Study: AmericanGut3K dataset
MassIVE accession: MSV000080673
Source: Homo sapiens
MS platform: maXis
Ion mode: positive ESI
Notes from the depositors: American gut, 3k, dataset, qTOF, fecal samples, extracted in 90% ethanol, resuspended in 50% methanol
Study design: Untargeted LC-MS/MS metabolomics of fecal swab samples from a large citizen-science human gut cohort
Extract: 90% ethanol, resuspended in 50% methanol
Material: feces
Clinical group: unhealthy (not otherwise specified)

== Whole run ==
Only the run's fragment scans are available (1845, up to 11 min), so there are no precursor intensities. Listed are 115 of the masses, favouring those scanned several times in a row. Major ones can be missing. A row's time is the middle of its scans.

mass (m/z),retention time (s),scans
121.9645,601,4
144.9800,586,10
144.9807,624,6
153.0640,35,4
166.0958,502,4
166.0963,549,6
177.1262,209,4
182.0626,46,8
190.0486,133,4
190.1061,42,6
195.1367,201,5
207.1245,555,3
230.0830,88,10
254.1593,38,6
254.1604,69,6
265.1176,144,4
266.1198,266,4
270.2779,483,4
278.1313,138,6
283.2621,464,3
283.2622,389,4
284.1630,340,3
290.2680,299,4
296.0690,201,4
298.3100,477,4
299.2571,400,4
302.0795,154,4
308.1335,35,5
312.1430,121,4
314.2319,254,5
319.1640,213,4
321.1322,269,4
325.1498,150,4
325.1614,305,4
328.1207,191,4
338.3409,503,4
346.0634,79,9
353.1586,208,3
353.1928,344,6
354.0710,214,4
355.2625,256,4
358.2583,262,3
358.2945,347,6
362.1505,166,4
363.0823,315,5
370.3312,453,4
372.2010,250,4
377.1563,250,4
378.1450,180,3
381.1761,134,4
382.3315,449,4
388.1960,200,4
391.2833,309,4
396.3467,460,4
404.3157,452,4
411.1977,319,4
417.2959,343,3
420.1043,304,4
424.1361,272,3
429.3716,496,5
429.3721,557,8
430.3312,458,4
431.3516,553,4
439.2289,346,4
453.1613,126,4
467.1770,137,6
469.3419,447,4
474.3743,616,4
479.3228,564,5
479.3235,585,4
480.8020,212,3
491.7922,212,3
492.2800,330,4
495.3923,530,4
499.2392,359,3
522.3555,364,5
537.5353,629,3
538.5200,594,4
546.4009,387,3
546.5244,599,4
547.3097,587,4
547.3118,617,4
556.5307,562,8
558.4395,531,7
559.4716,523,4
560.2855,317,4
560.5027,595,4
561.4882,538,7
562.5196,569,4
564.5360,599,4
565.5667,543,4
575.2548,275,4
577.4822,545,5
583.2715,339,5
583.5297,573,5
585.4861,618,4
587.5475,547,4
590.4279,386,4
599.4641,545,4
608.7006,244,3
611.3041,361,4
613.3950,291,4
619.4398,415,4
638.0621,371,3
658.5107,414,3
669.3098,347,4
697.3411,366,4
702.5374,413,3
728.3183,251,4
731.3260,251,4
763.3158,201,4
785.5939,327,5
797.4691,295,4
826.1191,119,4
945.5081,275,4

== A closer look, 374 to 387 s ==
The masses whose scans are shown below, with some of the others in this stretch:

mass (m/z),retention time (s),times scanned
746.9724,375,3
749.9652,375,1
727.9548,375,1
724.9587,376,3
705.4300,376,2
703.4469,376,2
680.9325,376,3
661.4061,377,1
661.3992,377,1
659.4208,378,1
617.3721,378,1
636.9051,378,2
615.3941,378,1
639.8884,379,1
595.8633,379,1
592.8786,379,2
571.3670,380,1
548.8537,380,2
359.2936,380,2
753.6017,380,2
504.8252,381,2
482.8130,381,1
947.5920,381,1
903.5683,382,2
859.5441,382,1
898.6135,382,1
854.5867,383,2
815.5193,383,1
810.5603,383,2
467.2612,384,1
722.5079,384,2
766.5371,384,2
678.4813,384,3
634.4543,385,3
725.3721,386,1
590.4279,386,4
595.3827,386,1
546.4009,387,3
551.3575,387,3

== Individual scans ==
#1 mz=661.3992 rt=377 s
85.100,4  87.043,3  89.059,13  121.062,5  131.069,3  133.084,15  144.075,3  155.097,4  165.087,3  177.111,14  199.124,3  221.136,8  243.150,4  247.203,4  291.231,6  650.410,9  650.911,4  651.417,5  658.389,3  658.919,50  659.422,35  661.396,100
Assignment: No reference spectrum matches. No confident formula. Low-mass fragments fit 89.059 C4H9O2+, 87.043 C4H7O2+, 85.100 C6H13+. Often a marker: 89.059 (polyethylene glycol unit); isomers are possible.

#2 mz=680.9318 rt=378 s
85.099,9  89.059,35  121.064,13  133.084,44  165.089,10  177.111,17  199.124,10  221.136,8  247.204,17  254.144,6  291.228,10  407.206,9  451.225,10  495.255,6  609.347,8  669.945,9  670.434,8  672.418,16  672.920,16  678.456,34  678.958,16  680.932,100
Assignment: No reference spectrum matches. No confident formula. Low-mass fragments fit 89.059 C4H9O2+, 85.099 C6H13+. Often a marker: 89.059 (polyethylene glycol unit); isomers are possible.

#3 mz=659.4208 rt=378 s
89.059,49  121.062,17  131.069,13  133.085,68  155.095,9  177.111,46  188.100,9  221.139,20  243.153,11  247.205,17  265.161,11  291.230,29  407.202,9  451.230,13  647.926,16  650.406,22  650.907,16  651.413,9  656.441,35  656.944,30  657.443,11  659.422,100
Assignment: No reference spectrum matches. No confident formula. Low-mass fragments fit 89.059 C4H9O2+. Often a marker: 89.059 (polyethylene glycol unit); isomers are possible.

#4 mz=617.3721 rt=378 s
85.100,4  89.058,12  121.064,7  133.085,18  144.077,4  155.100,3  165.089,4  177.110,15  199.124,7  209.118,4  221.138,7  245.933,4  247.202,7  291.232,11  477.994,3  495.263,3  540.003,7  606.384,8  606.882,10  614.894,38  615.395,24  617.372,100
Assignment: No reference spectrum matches. No confident formula. Low-mass fragments fit 89.058 C4H9O2+, 85.100 C6H13+. Often a marker: 89.058 (polyethylene glycol unit); isomers are possible.

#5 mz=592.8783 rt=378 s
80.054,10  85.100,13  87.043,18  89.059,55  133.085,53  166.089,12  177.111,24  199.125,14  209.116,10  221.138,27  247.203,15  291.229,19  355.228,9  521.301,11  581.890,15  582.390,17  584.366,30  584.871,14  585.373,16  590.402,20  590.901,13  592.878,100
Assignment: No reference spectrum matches. No confident formula. Low-mass fragments fit 89.059 C4H9O2+, 87.043 C4H7O2+, 85.100 C6H13+. Often a marker: 89.059 (polyethylene glycol unit); isomers are possible.

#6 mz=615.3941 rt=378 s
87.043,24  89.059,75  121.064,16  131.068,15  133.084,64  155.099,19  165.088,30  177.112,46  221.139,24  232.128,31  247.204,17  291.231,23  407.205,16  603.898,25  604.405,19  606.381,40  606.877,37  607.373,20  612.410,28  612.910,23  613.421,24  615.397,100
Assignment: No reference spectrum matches. No confident formula. Low-mass fragments fit 89.059 C4H9O2+, 87.043 C4H7O2+. Often a marker: 89.059 (polyethylene glycol unit); isomers are possible.

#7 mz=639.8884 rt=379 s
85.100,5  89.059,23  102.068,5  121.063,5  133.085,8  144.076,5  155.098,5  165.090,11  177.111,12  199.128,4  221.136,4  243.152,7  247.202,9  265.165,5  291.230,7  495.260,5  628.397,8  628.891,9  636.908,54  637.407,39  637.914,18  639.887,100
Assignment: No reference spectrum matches. No confident formula. Low-mass fragments fit 89.059 C4H9O2+, 85.100 C6H13+. Often a marker: 89.059 (polyethylene glycol unit); isomers are possible.

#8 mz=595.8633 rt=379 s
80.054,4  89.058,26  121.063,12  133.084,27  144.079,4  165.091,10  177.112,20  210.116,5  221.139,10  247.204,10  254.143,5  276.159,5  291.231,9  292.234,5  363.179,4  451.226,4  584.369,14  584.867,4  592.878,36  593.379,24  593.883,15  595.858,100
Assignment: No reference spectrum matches. No confident formula. Low-mass fragments fit 89.058 C4H9O2+. Often a marker: 89.058 (polyethylene glycol unit); isomers are possible.

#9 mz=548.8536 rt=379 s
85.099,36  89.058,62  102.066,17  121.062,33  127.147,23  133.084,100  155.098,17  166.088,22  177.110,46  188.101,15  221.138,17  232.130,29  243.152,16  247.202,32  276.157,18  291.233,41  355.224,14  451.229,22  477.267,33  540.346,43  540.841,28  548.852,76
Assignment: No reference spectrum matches. No confident formula. Low-mass fragments fit 127.147 C9H19+, 89.058 C4H9O2+, 85.099 C6H13+. Often a marker: 89.058 (polyethylene glycol unit); isomers are possible.

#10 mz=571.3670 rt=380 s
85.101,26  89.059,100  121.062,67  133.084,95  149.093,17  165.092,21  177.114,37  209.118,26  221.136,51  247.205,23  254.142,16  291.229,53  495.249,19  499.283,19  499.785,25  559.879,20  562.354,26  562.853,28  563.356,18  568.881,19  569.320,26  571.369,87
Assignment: Tentative composition C27H55O12+. This scan alone may not settle the call. Estimated probability 0.88.
Peaks:
571.369 C27H55O12+ precursor
291.229 C19H31O2+
247.205 C17H27O+
221.136 C10H21O5+
149.093 C10H13O+
133.084 C6H13O3+
121.062 C8H9O+
89.059 C4H9O2+
85.101 C6H13+

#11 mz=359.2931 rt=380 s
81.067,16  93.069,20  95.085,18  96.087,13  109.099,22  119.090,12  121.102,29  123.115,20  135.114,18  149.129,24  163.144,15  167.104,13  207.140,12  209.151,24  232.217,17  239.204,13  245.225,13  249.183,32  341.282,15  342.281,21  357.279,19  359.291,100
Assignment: Ion formula C24H39O2+; adduct and structure open. Estimated probability 0.96.
Peaks:
359.291 C24H39O2+ precursor
341.282 C24H37O+ (loss of H2O)
249.183 C16H25O2+
245.225 C18H29+
209.151 C13H21O2+
167.104 C10H15O2+
135.114 C10H15+
123.115 C9H15+
121.102 C9H13+
109.099 C8H13+
95.085 C7H11+
93.069 C7H9+

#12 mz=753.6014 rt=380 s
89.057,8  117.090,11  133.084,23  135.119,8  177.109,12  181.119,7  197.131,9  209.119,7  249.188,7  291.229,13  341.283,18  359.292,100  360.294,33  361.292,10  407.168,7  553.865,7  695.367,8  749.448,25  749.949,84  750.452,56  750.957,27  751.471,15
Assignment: Ion formula C48H81O6+; adduct and structure open. Some main peaks are unassigned, so the spectrum may be mixed.

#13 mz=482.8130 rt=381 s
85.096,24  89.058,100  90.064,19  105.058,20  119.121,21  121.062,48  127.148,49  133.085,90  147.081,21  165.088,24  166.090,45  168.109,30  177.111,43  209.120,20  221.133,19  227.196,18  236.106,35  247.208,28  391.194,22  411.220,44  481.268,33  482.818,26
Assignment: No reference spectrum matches. No confident formula. Low-mass fragments fit 127.148 C9H19+, 89.058 C4H9O2+. Often a marker: 89.058 (polyethylene glycol unit); isomers are possible.

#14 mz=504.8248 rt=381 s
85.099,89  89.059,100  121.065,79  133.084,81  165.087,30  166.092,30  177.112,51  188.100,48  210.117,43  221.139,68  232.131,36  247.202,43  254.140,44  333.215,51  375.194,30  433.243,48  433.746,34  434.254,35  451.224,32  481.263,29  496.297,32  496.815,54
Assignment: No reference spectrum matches. No confident formula. Low-mass fragments fit 89.059 C4H9O2+, 85.099 C6H13+. Often a marker: 89.059 (polyethylene glycol unit); isomers are possible.

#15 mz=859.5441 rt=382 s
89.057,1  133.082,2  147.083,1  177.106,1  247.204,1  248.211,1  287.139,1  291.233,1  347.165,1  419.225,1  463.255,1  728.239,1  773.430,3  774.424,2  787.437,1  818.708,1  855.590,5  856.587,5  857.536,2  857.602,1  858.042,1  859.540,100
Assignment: Tentative composition C43H80NaO15+. This scan alone may not settle the call.

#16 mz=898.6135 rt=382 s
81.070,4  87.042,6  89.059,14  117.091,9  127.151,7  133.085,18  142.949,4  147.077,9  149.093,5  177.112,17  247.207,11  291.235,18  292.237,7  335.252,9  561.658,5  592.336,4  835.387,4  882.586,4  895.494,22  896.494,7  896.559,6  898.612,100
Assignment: Tentative composition C45H88NO16+. This scan alone may not settle the call. Estimated probability 0.71.
Peaks:
898.612 C45H88NO16+ precursor
335.252 C21H35O3+
177.112 C8H17O4+
149.093 C10H13O+
133.085 C6H13O3+
117.091 C6H13O2+
89.059 C4H9O2+
87.042 C4H7O2+
81.070 C6H9+

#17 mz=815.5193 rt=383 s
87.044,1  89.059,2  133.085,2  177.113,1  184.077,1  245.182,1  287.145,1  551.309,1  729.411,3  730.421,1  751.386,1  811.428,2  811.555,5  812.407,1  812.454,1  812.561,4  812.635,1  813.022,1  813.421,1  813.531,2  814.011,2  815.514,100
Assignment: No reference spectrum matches. No confident formula. Low-mass fragments fit 89.059 C4H9O2+, 87.044 C4H7O2+. Often a marker: 89.059 (polyethylene glycol unit); isomers are possible.

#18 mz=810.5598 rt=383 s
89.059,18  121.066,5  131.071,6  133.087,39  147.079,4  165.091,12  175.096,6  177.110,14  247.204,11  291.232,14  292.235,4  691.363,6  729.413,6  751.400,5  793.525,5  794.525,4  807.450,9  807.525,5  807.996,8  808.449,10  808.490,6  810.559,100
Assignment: Tentative composition C41H80NO14+. This scan alone may not settle the call. Estimated probability 0.69.
Peaks:
810.559 C41H80NO14+ precursor
794.525 C40H76NO14+ (loss of CH4)
793.525 C41H77O14+ (loss of NH3)
291.232 C19H31O2+
247.204 C17H27O+
177.110 C8H17O4+
175.096 C8H15O4+
165.091 C10H13O2+
147.079 C10H11O+
131.071 C6H11O3+
89.059 C4H9O2+

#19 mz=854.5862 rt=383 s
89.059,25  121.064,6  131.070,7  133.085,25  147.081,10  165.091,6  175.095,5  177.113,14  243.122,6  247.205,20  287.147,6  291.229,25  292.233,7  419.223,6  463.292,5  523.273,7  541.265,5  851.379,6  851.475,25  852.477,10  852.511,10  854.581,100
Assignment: Tentative composition C43H84NO15+. This scan alone may not settle the call. Estimated probability 0.72.
Peaks:
854.581 C43H84NO15+ precursor
523.273 C24H43O12+
463.292 C34H39O+
419.223 C20H35O9+
291.229 C19H31O2+
287.147 C14H23O6+
247.205 C17H27O+
243.122 C12H19O5+
175.095 C8H15O4+
165.091 C10H13O2+
133.085 C6H13O3+
131.070 C6H11O3+
121.064 C8H9O+
89.059 C4H9O2+

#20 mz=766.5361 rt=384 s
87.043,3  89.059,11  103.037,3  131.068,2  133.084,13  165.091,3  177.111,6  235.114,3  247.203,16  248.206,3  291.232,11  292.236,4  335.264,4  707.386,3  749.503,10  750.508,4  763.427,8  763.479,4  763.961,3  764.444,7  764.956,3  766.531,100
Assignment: Tentative composition C39H76NO13+. Estimated probability 0.59.
Peaks:
766.531 C39H76NO13+ precursor
749.503 C39H73O13+ (loss of NH3)
291.232 C19H31O2+
247.203 C17H27O+
235.114 C10H19O6+
177.111 C8H17O4+
165.091 C10H13O2+
133.084 C6H13O3+
131.068 C6H11O3+
103.037 C4H7O3+
89.059 C4H9O2+
87.043 C4H7O2+

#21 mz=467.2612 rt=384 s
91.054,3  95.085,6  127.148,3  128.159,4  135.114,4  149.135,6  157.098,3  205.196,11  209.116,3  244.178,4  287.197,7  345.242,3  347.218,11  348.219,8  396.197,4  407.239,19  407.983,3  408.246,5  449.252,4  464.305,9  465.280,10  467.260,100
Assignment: Tentative composition C23H40NaO8+. This scan alone may not settle the call. Estimated probability 0.89.
Peaks:
467.260 C23H40NaO8+ precursor
345.242 C22H33O3+
287.197 C17H28NaO2+
209.116 C12H17O3+
127.148 C9H19+
95.085 C7H11+
91.054 C7H7+

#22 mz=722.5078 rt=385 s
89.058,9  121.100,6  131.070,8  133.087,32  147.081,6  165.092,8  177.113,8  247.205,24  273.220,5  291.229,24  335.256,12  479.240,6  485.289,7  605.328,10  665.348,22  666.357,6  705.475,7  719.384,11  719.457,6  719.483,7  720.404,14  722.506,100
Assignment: Ion formula C37H72NO12+; adduct and structure open. This scan alone may not settle the call. Estimated probability 0.93.
Peaks:
722.506 C37H72NO12+ precursor
705.475 C37H69O12+ (loss of NH3)
485.289 C22H45O11+
479.240 C22H39O11+
335.256 C21H35O3+
291.229 C19H31O2+
273.220 C19H29O+
247.205 C17H27O+
147.081 C10H11O+
131.070 C6H11O3+
121.100 C9H13+
89.058 C4H9O2+

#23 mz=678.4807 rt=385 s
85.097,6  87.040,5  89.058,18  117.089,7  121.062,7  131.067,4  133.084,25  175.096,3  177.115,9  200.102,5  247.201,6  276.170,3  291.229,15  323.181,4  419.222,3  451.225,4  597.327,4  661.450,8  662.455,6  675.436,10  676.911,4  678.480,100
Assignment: Tentative composition C35H68NO11+. This scan alone may not settle the call. Estimated probability 0.85.
Peaks:
678.480 C35H68NO11+ precursor
661.450 C35H65O11+ (loss of NH3)
419.222 C20H35O9+
323.181 C18H27O5+
291.229 C19H31O2+
247.201 C17H27O+
175.096 C8H15O4+
133.084 C6H13O3+
121.062 C8H9O+
117.089 C6H13O2+
89.058 C4H9O2+

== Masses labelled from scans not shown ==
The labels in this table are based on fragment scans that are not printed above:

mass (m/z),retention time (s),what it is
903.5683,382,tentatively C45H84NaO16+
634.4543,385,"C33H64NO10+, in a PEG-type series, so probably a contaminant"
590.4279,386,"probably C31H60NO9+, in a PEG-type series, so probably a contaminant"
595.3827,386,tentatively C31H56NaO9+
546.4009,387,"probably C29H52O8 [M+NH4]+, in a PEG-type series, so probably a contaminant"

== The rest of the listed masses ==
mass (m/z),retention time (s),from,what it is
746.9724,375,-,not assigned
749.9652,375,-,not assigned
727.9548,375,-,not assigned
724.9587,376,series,"probably an ethoxylated polymer, one of a series 44.026 Da apart in neutral mass"
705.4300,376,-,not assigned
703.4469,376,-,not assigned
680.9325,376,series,"probably an ethoxylated polymer, one of a series 44.026 Da apart in neutral mass"
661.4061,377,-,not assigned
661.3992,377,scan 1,not assigned
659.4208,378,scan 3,not assigned
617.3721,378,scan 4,not assigned
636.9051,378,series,"probably an ethoxylated polymer, one of a series 44.026 Da apart in neutral mass"
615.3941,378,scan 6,not assigned
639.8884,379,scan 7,not assigned
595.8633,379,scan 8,not assigned
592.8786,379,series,"probably an ethoxylated polymer, one of a series 44.026 Da apart in neutral mass"
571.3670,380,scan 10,tentatively C27H55O12+
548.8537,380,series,"probably an ethoxylated polymer, one of a series 44.026 Da apart in neutral mass"
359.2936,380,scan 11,C24H39O2+
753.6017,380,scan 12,probably C48H81O6+ (the spectrum may be mixed)
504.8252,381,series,"probably an ethoxylated polymer, one of a series 44.026 Da apart in neutral mass"
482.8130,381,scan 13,not assigned
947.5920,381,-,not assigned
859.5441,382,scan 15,tentatively C43H80NaO15+
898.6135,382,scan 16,"tentatively C45H88NO16+, in a PEG-type series, so probably a contaminant"
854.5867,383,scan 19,"tentatively C43H84NO15+, in a PEG-type series, so probably a contaminant"
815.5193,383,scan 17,not assigned
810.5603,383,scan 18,"tentatively C41H80NO14+, in a PEG-type series, so probably a contaminant"
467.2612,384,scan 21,tentatively C23H40NaO8+
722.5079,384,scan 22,"probably C37H72NO12+, in a PEG-type series, so probably a contaminant"
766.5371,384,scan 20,"tentatively C39H76NO13+, in a PEG-type series, so probably a contaminant"
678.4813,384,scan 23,"tentatively C35H68NO11+, in a PEG-type series, so probably a contaminant"
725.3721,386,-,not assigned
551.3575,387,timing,"probably [M+Na]+ of the molecule that gives 546.4009 (C29H52O8), in a PEG-type series, so probably a contaminant"

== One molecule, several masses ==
- At 387 s, 2 masses probably come from one molecule, C29H52O8, in a PEG-type series, so probably a contaminant: 546.4009 [M+NH4]+ and 551.3575 [M+Na]+.